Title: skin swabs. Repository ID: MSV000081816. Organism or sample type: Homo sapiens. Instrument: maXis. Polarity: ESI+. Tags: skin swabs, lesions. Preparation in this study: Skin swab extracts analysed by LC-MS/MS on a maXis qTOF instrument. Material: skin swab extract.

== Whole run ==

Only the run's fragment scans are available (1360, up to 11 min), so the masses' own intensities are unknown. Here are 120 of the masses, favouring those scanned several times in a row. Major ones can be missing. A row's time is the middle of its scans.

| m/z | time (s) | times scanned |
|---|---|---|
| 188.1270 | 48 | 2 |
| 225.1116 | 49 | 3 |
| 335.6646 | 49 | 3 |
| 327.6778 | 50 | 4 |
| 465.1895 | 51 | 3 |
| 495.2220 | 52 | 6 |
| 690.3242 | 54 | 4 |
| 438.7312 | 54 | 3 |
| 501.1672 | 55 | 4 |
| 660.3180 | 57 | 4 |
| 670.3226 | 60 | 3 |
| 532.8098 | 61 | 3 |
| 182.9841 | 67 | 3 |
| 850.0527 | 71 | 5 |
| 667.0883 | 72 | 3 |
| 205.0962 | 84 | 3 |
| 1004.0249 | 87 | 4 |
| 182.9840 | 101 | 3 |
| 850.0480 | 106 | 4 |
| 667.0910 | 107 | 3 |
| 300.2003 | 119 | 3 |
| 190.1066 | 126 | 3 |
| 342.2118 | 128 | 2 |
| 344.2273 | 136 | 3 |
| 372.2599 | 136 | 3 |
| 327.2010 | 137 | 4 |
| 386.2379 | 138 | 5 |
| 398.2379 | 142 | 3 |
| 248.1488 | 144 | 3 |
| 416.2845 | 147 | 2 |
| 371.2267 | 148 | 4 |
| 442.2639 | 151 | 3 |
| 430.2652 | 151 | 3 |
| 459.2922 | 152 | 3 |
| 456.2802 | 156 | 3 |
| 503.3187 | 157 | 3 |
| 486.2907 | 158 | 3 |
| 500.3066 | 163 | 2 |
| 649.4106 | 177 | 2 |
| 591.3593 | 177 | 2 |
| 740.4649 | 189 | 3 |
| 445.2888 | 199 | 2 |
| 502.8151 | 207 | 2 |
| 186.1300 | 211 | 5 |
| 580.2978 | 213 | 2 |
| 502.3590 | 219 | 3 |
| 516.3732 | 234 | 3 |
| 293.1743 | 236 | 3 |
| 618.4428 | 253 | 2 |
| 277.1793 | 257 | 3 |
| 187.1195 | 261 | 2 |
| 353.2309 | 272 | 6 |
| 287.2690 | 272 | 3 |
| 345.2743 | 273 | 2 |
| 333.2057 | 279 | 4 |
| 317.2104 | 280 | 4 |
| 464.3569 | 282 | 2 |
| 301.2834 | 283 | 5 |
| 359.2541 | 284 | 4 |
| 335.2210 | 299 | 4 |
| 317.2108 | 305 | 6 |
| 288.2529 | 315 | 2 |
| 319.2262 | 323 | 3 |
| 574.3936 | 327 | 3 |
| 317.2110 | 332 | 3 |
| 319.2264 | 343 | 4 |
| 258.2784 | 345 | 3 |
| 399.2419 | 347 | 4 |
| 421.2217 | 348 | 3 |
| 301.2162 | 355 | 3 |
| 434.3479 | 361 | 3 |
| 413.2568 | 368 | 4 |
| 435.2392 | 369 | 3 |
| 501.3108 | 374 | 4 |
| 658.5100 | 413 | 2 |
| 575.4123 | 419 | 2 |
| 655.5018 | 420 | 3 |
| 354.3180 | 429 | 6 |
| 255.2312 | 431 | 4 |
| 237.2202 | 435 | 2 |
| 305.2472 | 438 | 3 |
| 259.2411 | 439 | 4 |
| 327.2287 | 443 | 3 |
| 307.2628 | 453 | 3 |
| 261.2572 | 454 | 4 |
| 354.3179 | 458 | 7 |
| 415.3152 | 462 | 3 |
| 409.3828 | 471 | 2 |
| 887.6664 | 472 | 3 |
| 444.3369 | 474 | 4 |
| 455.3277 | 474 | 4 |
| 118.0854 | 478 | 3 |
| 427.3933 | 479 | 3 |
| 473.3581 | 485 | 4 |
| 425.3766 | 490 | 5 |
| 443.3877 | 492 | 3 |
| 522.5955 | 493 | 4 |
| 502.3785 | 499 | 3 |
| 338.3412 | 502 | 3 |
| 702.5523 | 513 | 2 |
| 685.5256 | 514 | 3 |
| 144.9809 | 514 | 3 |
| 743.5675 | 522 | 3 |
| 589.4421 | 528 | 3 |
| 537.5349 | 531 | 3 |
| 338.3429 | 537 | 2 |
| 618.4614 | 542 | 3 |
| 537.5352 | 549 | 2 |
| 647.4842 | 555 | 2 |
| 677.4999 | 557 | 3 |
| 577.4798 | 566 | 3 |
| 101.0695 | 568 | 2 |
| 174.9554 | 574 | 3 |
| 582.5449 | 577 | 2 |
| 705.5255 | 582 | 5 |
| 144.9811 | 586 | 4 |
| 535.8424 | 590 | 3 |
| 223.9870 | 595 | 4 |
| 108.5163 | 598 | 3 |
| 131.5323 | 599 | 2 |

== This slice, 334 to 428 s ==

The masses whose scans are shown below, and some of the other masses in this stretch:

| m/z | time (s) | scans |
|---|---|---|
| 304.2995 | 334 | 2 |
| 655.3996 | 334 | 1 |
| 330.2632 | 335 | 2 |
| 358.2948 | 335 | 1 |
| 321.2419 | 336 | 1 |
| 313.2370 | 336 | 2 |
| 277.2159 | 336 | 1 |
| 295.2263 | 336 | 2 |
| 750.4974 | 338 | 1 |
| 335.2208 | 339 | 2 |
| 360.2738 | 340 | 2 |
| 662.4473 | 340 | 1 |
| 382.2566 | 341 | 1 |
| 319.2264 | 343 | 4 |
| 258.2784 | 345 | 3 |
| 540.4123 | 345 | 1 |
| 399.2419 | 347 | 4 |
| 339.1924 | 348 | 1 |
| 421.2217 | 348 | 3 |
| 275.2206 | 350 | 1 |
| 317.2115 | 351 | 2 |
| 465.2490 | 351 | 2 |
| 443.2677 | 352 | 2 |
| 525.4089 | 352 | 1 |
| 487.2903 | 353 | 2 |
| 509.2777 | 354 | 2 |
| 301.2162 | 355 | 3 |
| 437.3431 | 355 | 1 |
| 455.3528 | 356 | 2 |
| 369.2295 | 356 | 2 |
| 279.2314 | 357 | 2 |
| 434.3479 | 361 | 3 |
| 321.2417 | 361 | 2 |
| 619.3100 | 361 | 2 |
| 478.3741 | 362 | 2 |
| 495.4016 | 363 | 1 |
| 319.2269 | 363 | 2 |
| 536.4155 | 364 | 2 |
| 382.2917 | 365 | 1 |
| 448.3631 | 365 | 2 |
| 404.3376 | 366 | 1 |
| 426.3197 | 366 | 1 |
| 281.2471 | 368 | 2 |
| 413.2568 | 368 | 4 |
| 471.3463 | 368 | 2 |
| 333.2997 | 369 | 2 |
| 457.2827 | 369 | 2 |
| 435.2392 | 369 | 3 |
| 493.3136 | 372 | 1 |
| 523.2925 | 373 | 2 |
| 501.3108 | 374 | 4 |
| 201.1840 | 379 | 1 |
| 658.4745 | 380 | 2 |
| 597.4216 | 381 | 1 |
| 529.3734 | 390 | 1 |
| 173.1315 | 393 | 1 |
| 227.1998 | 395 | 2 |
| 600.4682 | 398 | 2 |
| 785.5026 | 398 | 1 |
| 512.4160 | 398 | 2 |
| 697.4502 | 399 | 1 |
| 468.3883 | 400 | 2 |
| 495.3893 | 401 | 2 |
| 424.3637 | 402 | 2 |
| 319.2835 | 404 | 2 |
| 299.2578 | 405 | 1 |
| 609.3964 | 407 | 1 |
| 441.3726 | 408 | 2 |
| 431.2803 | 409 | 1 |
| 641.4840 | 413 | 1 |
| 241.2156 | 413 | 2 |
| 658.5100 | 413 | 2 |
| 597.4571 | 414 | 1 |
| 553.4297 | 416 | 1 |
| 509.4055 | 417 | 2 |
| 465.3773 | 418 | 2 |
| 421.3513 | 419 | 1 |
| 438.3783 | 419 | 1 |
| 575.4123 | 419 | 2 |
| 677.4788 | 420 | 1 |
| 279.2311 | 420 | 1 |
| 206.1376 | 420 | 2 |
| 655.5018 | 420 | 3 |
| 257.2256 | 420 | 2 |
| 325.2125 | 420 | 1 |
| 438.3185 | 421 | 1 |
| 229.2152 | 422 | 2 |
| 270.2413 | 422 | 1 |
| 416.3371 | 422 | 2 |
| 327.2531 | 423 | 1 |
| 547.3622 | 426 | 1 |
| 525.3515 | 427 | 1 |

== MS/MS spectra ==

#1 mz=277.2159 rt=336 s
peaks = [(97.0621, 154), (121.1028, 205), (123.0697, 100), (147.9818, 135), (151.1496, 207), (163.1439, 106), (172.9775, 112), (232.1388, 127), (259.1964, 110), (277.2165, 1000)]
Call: Ion formula probably C18H29O2+. Possibly formed in the source.

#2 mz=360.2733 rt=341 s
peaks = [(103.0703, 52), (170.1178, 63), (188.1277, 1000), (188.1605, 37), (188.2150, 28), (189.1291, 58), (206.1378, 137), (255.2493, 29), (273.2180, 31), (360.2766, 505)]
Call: Likely formula C19H37NO5 ([M+H]+, ion C19H38NO5+).
Annotated peaks:
170.1178 C9H16NO2+
188.1277 C9H18NO3+
206.1378 C9H20NO4+
360.2766 precursor
Chance of each structure for C19H37NO5 [M+H]+:
CCCCCCCCCC(=O)OCCCNC(=O)C(O)C(C)(C)CO (in silico): 18%
none of these: 82%

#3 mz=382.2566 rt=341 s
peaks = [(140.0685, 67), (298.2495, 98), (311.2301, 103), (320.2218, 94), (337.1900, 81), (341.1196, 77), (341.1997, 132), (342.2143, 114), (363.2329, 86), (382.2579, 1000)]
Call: Comes out with scan 2, and together they fit one molecule, C19H37NO5, as [M+H]+ there and [M+Na]+ here. That would make the ion C19H37NNaO5+.

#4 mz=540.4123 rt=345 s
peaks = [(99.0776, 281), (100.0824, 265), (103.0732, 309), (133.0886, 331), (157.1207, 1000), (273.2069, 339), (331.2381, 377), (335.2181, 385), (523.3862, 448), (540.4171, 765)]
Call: Mass differences fit NH3 to 523.3862. Formula candidates: C33H54N3O3+, score 0.30. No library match.

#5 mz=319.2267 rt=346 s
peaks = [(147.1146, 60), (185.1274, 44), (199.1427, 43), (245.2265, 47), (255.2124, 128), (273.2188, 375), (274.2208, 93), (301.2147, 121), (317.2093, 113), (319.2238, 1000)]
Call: Ion formula C20H31O3+; adduct and structure open.
Annotated peaks:
245.2265 C18H29+ (C2H2O3 lost)
255.2124 C19H27+ (CH2O2 + H2O lost)
273.2188 C19H29O+ (CH2O2 lost)
301.2147 C20H29O2+ (H2O lost)
319.2238 precursor

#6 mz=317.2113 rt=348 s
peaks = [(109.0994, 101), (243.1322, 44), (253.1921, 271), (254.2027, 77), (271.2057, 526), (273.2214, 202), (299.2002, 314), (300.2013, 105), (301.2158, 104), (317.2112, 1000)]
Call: Ion formula C20H29O3+; adduct and structure open.
Annotated peaks:
109.0994 C8H13+
253.1921 C19H25+ (CH2O2 + H2O lost)
271.2057 C19H27O+ (CH2O2 lost)
273.2214 C19H29O+ (CO2 lost)
299.2002 C20H27O2+ (H2O lost)
317.2112 precursor

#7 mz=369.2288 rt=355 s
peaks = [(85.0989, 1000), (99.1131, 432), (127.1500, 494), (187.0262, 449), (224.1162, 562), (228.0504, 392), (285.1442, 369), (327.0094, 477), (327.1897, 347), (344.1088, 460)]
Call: Ion formula probably C17H37O6S+. A better scan would help confirm this. Some main peaks are unassigned, so the spectrum may be mixed.

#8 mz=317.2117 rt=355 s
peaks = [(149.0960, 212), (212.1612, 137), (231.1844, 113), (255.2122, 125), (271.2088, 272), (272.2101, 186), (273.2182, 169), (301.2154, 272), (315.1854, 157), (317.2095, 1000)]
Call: Likely formula C20H28O3 ([M+H]+, ion C20H29O3+).

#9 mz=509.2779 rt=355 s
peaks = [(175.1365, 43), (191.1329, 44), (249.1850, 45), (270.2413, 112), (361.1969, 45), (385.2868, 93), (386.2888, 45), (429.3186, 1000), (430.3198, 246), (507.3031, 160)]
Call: [M+Na]+ of C22H46O9S; a weak lead is C12-alkyl-5-ethoxy-sulfate, CCCCCCCCCCCCOCCOCCOCCOCCOCCOS(=O)(=O)O or something close to it. A better scan would help confirm this.
Annotated peaks:
429.3186 C22H46NaO6+ (SO3 lost)

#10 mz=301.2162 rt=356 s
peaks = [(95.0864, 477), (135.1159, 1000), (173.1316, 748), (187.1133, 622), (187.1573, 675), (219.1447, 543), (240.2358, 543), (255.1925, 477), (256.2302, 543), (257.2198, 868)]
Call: Ion formula probably C18H30NaO2+. This ion alone may not settle the call.

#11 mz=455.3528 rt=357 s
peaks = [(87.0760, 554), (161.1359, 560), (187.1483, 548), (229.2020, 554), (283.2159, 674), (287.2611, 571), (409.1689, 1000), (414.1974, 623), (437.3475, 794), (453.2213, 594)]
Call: Ion formula C30H47O3+; adduct and structure open. A better scan would help confirm this. Some main peaks are unassigned, so the spectrum may be mixed.

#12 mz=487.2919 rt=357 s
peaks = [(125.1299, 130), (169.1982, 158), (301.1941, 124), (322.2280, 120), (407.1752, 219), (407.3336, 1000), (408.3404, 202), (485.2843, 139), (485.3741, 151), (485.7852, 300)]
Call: Ion formula C22H47O9S+; adduct and structure open. A better scan would help confirm this. Some main peaks are unassigned, so the spectrum may be mixed.

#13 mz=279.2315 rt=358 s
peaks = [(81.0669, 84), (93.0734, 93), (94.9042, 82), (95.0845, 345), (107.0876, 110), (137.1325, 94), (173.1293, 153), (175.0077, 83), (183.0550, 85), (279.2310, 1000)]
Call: Ion formula C18H31O2+; adduct and structure open. A better scan would help confirm this.

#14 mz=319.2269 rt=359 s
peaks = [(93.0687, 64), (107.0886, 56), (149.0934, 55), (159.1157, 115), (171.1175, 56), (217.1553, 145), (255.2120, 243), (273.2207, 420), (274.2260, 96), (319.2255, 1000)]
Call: Likely formula C20H30O3 ([M+H]+, ion C20H31O3+).
Annotated peaks:
93.0687 C7H9+
159.1157 C12H15+
171.1175 C13H15+
255.2120 C19H27+ (CH2O2 + H2O lost)
273.2207 C19H29O+ (CH2O2 lost)
319.2255 precursor

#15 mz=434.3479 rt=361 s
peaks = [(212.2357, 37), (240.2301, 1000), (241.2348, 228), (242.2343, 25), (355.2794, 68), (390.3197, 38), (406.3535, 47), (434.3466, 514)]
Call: Ion formula probably C23H48NO6+.
Annotated peaks:
240.2301 C15H30NO+
406.3535 C22H48NO5+ (CO lost)
434.3466 precursor
Chance of each structure for C23H47NO6 [M+H]+:
CCCCCCCCCCCCN(C=O)CCOCCOCCOCCOCCO (in silico): 20%
none of these: 80%

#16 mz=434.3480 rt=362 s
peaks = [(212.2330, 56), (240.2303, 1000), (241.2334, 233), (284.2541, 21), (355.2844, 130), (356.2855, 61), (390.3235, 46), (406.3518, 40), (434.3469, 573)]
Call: Likely formula C23H47NO6 ([M+H]+, ion C23H48NO6+).
Annotated peaks:
240.2303 C15H30NO+
355.2844 C21H39O4+
390.3235 C21H44NO5+ (C2H4O lost)
434.3469 precursor
Chance of each structure for C23H47NO6 [M+H]+:
CCCCCCCCCCCCN(C=O)CCOCCOCCOCCOCCO (in silico): 23%
none of these: 77%

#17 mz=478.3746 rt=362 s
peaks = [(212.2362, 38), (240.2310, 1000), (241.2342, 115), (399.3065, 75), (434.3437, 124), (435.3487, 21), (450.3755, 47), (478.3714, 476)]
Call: Ion formula probably C25H52NO7+.
Annotated peaks:
240.2310 C15H30NO+
399.3065 C23H43O5+
434.3437 C23H48NO6+ (C2H4O lost)
450.3755 C24H52NO6+ (CO lost)
478.3714 precursor
Chance of each structure for C25H51NO7 [M+H]+:
CCCCCCCCCCCCN(C=O)CCOCCOCCOCCOCCOCCO (in silico): 20%
none of these: 80%

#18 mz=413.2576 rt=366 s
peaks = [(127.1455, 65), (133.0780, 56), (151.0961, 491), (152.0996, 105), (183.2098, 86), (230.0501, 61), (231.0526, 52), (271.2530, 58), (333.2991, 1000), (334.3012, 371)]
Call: [M+H]+ of C19H40O7S; a weak lead is 2-[2-(2-tridecoxyethoxy)ethoxy]ethyl hydrogen sulfate, CCCCCCCCCCCCCOCCOCCOCCOS(=O)(=O)O or something close to it. A better scan would help confirm this.
Annotated peaks:
151.0961 C6H15O4+
183.2098 C13H27+
231.0526 C6H15O7S+
333.2991 C19H41O4+ (SO3 lost)

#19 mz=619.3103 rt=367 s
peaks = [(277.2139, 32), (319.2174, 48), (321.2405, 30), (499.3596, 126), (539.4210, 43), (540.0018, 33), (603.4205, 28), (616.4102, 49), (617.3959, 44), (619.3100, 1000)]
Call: No formula scored well. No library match.

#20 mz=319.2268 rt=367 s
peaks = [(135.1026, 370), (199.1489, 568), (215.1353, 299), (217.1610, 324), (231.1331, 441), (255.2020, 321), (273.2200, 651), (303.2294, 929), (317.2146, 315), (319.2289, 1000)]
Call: Likely formula C20H30O3 ([M+H]+, ion C20H31O3+).

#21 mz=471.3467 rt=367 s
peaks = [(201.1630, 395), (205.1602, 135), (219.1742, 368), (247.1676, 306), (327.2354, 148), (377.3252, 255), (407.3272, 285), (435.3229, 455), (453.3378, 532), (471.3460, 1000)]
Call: Ion formula C30H47O4+; adduct and structure open.
Annotated peaks:
201.1630 C15H21+
205.1602 C14H21O+
219.1742 C15H23O+
247.1676 C16H23O2+
407.3272 C29H43O+ (CH2O2 + H2O lost)
435.3229 C30H43O2+ (2 H2O lost)
453.3378 C30H45O3+ (H2O lost)
471.3460 precursor

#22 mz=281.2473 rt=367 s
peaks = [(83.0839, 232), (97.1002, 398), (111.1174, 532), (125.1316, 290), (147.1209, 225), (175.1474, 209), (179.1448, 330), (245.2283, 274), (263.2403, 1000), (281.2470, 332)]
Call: Mass differences fit 2 H2O to 245.2283. Small ions: 125.1316 C9H17+, 111.1174 C8H15+, 97.1002 C7H13+, 83.0839 C6H11+. No formula scored well. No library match.

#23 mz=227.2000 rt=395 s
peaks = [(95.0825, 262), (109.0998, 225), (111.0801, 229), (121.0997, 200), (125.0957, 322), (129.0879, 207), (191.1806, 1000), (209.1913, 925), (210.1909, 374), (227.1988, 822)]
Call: Likely formula C14H26O2 ([M+H]+, ion C14H27O2+).
Annotated peaks:
109.0998 C8H13+
111.0801 C7H11O+
121.0997 C9H13+
125.0957 C8H13O+
191.1806 C14H23+ (2 H2O lost)
209.1913 C14H25O+ (H2O lost)
227.1988 precursor

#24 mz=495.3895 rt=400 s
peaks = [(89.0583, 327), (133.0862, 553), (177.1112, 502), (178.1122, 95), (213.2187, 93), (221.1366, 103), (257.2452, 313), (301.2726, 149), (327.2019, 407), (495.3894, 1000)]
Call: Likely formula C26H54O8 ([M+H]+, ion C26H55O8+). Likely class: Organooxygen compounds.
Annotated peaks:
89.0583 C4H9O2+
133.0862 C6H13O3+
177.1112 C8H17O4+
213.2187 C14H29O+
221.1366 C10H21O5+
257.2452 C16H33O2+
301.2726 C18H37O3+
327.2019 C14H31O8+
495.3894 precursor
Chance of each structure for C26H54O8 [M+H]+:
Dodecylheptaglycol, CCCCCCCCCCCCOCCOCCOCCOCCOCCOCCOCCO: 48%
none of these: 52%

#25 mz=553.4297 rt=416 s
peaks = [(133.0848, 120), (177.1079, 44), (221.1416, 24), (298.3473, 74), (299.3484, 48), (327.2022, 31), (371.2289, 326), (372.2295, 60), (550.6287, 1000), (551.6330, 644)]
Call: Ion formula probably C29H61O9+. Some main peaks are unassigned, so the spectrum may be mixed.

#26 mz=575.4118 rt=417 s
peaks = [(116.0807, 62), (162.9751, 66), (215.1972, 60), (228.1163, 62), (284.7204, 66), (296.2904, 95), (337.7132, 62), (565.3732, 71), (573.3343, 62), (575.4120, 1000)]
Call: Ion formula probably C29H60NaO9+. This ion alone may not settle the call.

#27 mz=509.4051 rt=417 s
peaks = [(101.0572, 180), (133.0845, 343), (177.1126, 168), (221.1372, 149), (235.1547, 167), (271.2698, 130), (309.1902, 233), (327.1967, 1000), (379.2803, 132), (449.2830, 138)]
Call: Ion formula probably C27H57O8+. Some main peaks are unassigned, so the spectrum may be mixed.

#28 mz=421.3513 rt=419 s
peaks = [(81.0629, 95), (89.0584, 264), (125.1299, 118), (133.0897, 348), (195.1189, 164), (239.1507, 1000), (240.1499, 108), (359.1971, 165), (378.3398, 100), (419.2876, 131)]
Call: Ion formula probably C23H49O6+.
Annotated peaks:
239.1507 C10H23O6+

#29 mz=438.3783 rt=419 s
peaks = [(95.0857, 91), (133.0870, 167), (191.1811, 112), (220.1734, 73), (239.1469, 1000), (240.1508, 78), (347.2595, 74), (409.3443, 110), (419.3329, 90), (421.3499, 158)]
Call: Ion formula probably C23H52NO6+. This ion alone may not settle the call.
Annotated peaks:
95.0857 C7H11+
191.1811 C14H23+
239.1469 C10H23O6+
421.3499 C23H49O6+ (NH3 lost)

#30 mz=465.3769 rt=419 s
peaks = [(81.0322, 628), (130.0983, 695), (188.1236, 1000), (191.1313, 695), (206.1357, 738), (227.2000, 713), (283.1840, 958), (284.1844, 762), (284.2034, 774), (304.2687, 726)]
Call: Ion formula probably C25H53O7+. A better scan would help confirm this. Some main peaks are unassigned, so the spectrum may be mixed.

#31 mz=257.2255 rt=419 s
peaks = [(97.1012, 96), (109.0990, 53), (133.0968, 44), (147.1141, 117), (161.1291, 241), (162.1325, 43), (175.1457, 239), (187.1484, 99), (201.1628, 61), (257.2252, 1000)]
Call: Ion formula probably C19H29+. Possibly formed in the source.

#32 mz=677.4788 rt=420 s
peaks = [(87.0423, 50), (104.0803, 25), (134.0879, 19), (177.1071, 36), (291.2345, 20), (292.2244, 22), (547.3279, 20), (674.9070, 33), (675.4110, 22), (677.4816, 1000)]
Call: Small ions: 104.0803 C3H10N3O+, 87.0423 C4H7O2+. No formula scored well. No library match.

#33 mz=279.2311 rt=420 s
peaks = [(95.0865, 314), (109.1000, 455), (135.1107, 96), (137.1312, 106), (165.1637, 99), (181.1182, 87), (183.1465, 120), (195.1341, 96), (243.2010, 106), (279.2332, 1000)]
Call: Tentatively the lipid FA 18:3 (C18H30O2, [M+H]+).

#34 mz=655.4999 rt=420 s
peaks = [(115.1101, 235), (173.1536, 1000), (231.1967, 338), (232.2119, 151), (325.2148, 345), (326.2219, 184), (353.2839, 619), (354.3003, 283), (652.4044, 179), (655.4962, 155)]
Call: Ion formula probably C34H71O11+. A better scan would help confirm this.
Annotated peaks:
115.1101 C7H15O+
173.1536 C10H21O2+
231.1967 C13H27O3+
325.2148 C22H29O2+
353.2839 C25H37O+
655.4962 precursor
Chance of each structure for C34H70O11 [M+H]+:
CCCCCCCCCCCCCCOCCOCCOCCOCCOCCOCCOCCOCCOCCOCCO: 10%
CCCCCCCCCCCCC(C)OCCOCCOCCOCCOCCOCCOCCOCCOCCOCCO (in silico): 3%
none of these: 87%

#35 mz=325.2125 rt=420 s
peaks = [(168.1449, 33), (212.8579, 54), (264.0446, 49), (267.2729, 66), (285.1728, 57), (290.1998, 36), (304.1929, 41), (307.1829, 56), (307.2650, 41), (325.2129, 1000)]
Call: Ion formula C20H30NaO2+; adduct and structure open. This ion alone may not settle the call.

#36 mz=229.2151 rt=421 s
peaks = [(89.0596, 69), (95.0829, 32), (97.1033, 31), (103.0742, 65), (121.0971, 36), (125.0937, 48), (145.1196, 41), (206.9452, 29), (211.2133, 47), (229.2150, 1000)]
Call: Ion formula probably C14H29O2+.

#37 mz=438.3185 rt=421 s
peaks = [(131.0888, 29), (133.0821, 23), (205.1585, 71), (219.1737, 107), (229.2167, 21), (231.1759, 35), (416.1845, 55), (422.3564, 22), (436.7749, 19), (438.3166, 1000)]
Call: Ion formula C23H45NNaO5+; adduct and structure open. This ion alone may not settle the call.

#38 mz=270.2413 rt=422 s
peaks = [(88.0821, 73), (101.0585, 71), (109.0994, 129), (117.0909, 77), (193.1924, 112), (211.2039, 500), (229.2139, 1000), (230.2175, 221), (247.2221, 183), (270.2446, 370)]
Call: Ion formula probably C16H32NO2+.
Annotated peaks:
101.0585 C5H9O2+
109.0994 C8H13+
117.0909 C6H13O2+
211.2039 C14H27O+ (C2H5NO lost)
229.2139 C14H29O2+ (C2H3N lost)
270.2446 precursor

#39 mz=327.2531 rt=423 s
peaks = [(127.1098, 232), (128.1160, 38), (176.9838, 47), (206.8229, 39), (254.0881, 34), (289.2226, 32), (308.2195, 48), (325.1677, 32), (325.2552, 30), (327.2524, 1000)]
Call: Ion formula C19H35O4+; adduct and structure open. A better scan would help confirm this.

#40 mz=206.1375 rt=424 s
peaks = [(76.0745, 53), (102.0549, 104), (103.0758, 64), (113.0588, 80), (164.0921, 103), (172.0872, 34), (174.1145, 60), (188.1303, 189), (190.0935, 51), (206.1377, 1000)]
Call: Ion formula C9H20NO4+; adduct and structure open. A better scan would help confirm this.
Annotated peaks:
76.0745 C3H10NO+
102.0549 C4H8NO2+
103.0758 C5H11O2+
113.0588 C6H9O2+
164.0921 C6H14NO4+ (C3H6 lost)
206.1377 precursor

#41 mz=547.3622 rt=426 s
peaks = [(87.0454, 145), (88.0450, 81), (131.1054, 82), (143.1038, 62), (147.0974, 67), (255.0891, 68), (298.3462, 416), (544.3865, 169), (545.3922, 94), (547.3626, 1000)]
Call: Small ions: 87.0454 C4H7O2+. No formula scored well. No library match.

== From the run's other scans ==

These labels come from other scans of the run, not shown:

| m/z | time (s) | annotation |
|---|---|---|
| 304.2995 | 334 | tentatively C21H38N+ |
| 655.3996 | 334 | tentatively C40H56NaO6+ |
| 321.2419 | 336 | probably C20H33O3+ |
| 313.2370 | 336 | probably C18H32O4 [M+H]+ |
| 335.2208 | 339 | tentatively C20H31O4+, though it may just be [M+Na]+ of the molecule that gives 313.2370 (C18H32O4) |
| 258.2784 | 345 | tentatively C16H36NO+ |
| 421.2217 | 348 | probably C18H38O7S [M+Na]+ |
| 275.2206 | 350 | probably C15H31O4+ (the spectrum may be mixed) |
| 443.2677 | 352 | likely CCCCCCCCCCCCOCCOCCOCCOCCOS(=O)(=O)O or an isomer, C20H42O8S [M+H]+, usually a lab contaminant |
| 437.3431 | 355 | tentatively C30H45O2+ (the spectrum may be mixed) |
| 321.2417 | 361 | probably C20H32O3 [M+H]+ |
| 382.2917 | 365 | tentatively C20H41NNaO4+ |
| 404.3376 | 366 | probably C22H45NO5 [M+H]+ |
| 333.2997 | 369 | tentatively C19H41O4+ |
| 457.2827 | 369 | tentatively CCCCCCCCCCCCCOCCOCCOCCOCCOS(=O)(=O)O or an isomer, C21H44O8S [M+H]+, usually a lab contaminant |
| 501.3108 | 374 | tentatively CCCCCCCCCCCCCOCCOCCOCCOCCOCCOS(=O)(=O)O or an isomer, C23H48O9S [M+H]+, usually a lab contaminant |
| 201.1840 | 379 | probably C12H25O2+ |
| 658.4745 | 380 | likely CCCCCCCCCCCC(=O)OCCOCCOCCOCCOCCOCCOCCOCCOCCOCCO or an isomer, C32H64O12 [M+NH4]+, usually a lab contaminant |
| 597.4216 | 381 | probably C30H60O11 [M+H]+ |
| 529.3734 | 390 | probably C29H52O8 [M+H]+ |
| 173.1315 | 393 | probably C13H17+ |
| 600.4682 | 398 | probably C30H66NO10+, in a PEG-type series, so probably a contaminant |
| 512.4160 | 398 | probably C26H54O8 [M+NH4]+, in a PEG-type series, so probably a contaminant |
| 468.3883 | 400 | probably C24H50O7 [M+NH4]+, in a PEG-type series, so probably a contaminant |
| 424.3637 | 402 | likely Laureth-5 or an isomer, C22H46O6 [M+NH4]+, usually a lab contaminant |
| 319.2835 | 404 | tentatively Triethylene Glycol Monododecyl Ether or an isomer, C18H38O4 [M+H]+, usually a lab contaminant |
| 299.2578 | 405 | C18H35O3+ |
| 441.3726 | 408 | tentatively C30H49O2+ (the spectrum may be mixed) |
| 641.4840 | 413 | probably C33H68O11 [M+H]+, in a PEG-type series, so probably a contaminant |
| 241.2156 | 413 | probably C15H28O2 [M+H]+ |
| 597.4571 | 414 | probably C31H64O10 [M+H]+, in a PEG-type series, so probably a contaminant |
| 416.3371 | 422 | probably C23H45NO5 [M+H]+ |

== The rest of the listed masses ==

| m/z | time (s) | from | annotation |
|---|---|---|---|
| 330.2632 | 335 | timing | probably [M+NH4]+ of the molecule that gives 313.2370 (C18H32O4) |
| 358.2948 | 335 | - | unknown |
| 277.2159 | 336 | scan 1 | tentatively C18H29O2+ |
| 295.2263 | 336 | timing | probably [M+H-H2O]+ of the molecule that gives 313.2370 (C18H32O4) |
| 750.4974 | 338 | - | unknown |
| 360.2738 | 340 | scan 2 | probably C19H37NO5 [M+H]+ |
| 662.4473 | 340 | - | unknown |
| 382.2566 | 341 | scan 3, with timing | probably [M+Na]+ of the molecule that gives 360.2738 (C19H37NO5) |
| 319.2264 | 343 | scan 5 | C20H31O3+ |
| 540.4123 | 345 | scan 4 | unknown |
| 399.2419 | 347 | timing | probably [M+H]+ of the molecule that gives 421.2217 (C18H38O7S) |
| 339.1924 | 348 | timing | probably [M+Na]+ of the molecule that gives 317.2115 (C20H28O3) |
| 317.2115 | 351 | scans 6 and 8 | probably C20H28O3 [M+H]+ |
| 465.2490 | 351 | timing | probably [M+Na]+ of the molecule that gives 443.2677 (likely CCCCCCCCCCCCOCCOCCOCCOCCOS(=O)(=O)O or an isomer), usually a lab contaminant |
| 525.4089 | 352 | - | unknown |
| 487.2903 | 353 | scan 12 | probably C22H47O9S+ (the spectrum may be mixed) |
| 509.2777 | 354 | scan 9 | tentatively C12-alkyl-5-ethoxy-sulfate or an isomer, C22H46O9S [M+Na]+, usually a lab contaminant |
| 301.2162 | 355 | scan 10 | tentatively C18H30NaO2+ |
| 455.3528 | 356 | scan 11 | probably C30H47O3+ (the spectrum may be mixed) |
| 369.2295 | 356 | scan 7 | tentatively C17H37O6S+ (the spectrum may be mixed), in a PEG-type series, so probably a contaminant |
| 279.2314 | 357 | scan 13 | probably C18H31O2+ |
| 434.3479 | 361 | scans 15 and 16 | probably C23H47NO6 [M+H]+ |
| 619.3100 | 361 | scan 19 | unknown |
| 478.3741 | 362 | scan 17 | tentatively C25H52NO7+ |
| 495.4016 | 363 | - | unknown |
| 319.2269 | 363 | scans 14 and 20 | probably C20H30O3 [M+H]+ |
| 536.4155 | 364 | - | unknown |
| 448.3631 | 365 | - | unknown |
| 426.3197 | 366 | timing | probably [M+Na]+ of the molecule that gives 404.3376 (C22H45NO5) |
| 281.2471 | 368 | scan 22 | unknown |
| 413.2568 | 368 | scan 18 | tentatively 2-[2-(2-tridecoxyethoxy)ethoxy]ethyl hydrogen sulfate or an isomer, C19H40O7S [M+H]+, usually a lab contaminant |
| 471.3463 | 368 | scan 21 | C30H47O4+ |
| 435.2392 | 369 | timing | probably [M+Na]+ of the molecule that gives 413.2568 (C19H40O7S), usually a lab contaminant |
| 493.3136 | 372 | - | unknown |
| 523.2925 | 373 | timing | probably [M+Na]+ of the molecule that gives 501.3108 (tentatively CCCCCCCCCCCCCOCCOCCOCCOCCOCCOS(=O)(=O)O or an isomer), usually a lab contaminant |
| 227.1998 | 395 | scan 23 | probably C14H26O2 [M+H]+ |
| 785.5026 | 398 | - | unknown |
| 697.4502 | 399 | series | probably an ethoxylated polymer, one of a series with steps of C2H4O |
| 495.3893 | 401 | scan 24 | probably C26H54O8 [M+H]+ |
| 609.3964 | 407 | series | probably an ethoxylated polymer, one of a series with steps of C2H4O |
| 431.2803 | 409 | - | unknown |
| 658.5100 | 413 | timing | probably [M+NH4]+ of the molecule that gives 641.4840 (C33H68O11), in a PEG-type series, so probably a contaminant |
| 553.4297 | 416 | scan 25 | tentatively C29H61O9+ (the spectrum may be mixed), in a PEG-type series, so probably a contaminant |
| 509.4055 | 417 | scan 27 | tentatively C27H57O8+ (the spectrum may be mixed), in a PEG-type series, so probably a contaminant |
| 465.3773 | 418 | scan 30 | tentatively C25H53O7+ (the spectrum may be mixed), in a PEG-type series, so probably a contaminant |
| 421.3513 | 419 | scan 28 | tentatively C23H49O6+, in a PEG-type series, so probably a contaminant |
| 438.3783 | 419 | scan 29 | tentatively C23H52NO6+ |
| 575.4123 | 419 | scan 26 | tentatively C29H60NaO9+ |
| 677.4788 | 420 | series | probably an ethoxylated polymer, one of a series with steps of C2H4O |
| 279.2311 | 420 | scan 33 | tentatively FA 18:3, C18H30O2 [M+H]+ |
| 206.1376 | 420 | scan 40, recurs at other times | probably C9H20NO4+ (perhaps background, or a peak's tail) |
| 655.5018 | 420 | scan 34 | tentatively C34H71O11+ |
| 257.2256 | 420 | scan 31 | tentatively C19H29+ |
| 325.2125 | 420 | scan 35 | probably C20H30NaO2+ |
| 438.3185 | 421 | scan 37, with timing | probably [M+Na]+ of the molecule that gives 416.3371 (C23H45NO5) |
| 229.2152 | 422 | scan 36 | tentatively C14H29O2+ |
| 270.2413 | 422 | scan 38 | tentatively C16H32NO2+ |
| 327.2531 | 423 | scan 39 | probably C19H35O4+ |
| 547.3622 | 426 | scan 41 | unknown |
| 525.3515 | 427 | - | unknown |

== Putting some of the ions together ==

- At 336 s, 3 masses probably come from one molecule, C18H32O4: 313.2370 [M+H]+, 330.2632 [M+NH4]+ and 295.2263 [M+H-H2O]+.
- At 340 s, 2 masses probably come from one molecule, C19H37NO5: 360.2738 [M+H]+ and 382.2566 [M+Na]+.
- At 348 s, 2 masses probably come from one molecule, C18H38O7S: 421.2217 [M+Na]+ and 399.2419 [M+H]+.
- At 351 s, 2 masses probably come from one molecule, C20H28O3: 317.2115 [M+H]+ and 339.1924 [M+Na]+.
- At 352 s, 2 masses probably come from one molecule, likely CCCCCCCCCCCCOCCOCCOCCOCCOS(=O)(=O)O or an isomer (C20H42O8S), usually a lab contaminant: 443.2677 [M+H]+ and 465.2490 [M+Na]+.
- At 366 s, 2 masses probably come from one molecule, C22H45NO5: 404.3376 [M+H]+ and 426.3197 [M+Na]+.
- At 368 s, 2 masses probably come from one molecule, tentatively 2-[2-(2-tridecoxyethoxy)ethoxy]ethyl hydrogen sulfate or an isomer (C19H40O7S), usually a lab contaminant: 413.2568 [M+H]+ and 435.2392 [M+Na]+.
- At 374 s, 2 masses probably come from one molecule, tentatively CCCCCCCCCCCCCOCCOCCOCCOCCOCCOS(=O)(=O)O or an isomer (C23H48O9S), usually a lab contaminant: 501.3108 [M+H]+ and 523.2925 [M+Na]+.
- At 413 s, 2 masses probably come from one molecule, C33H68O11, in a PEG-type series, so probably a contaminant: 641.4840 [M+H]+ and 658.5100 [M+NH4]+.
- At 422 s, 2 masses probably come from one molecule, C23H45NO5: 416.3371 [M+H]+ and 438.3185 [M+Na]+.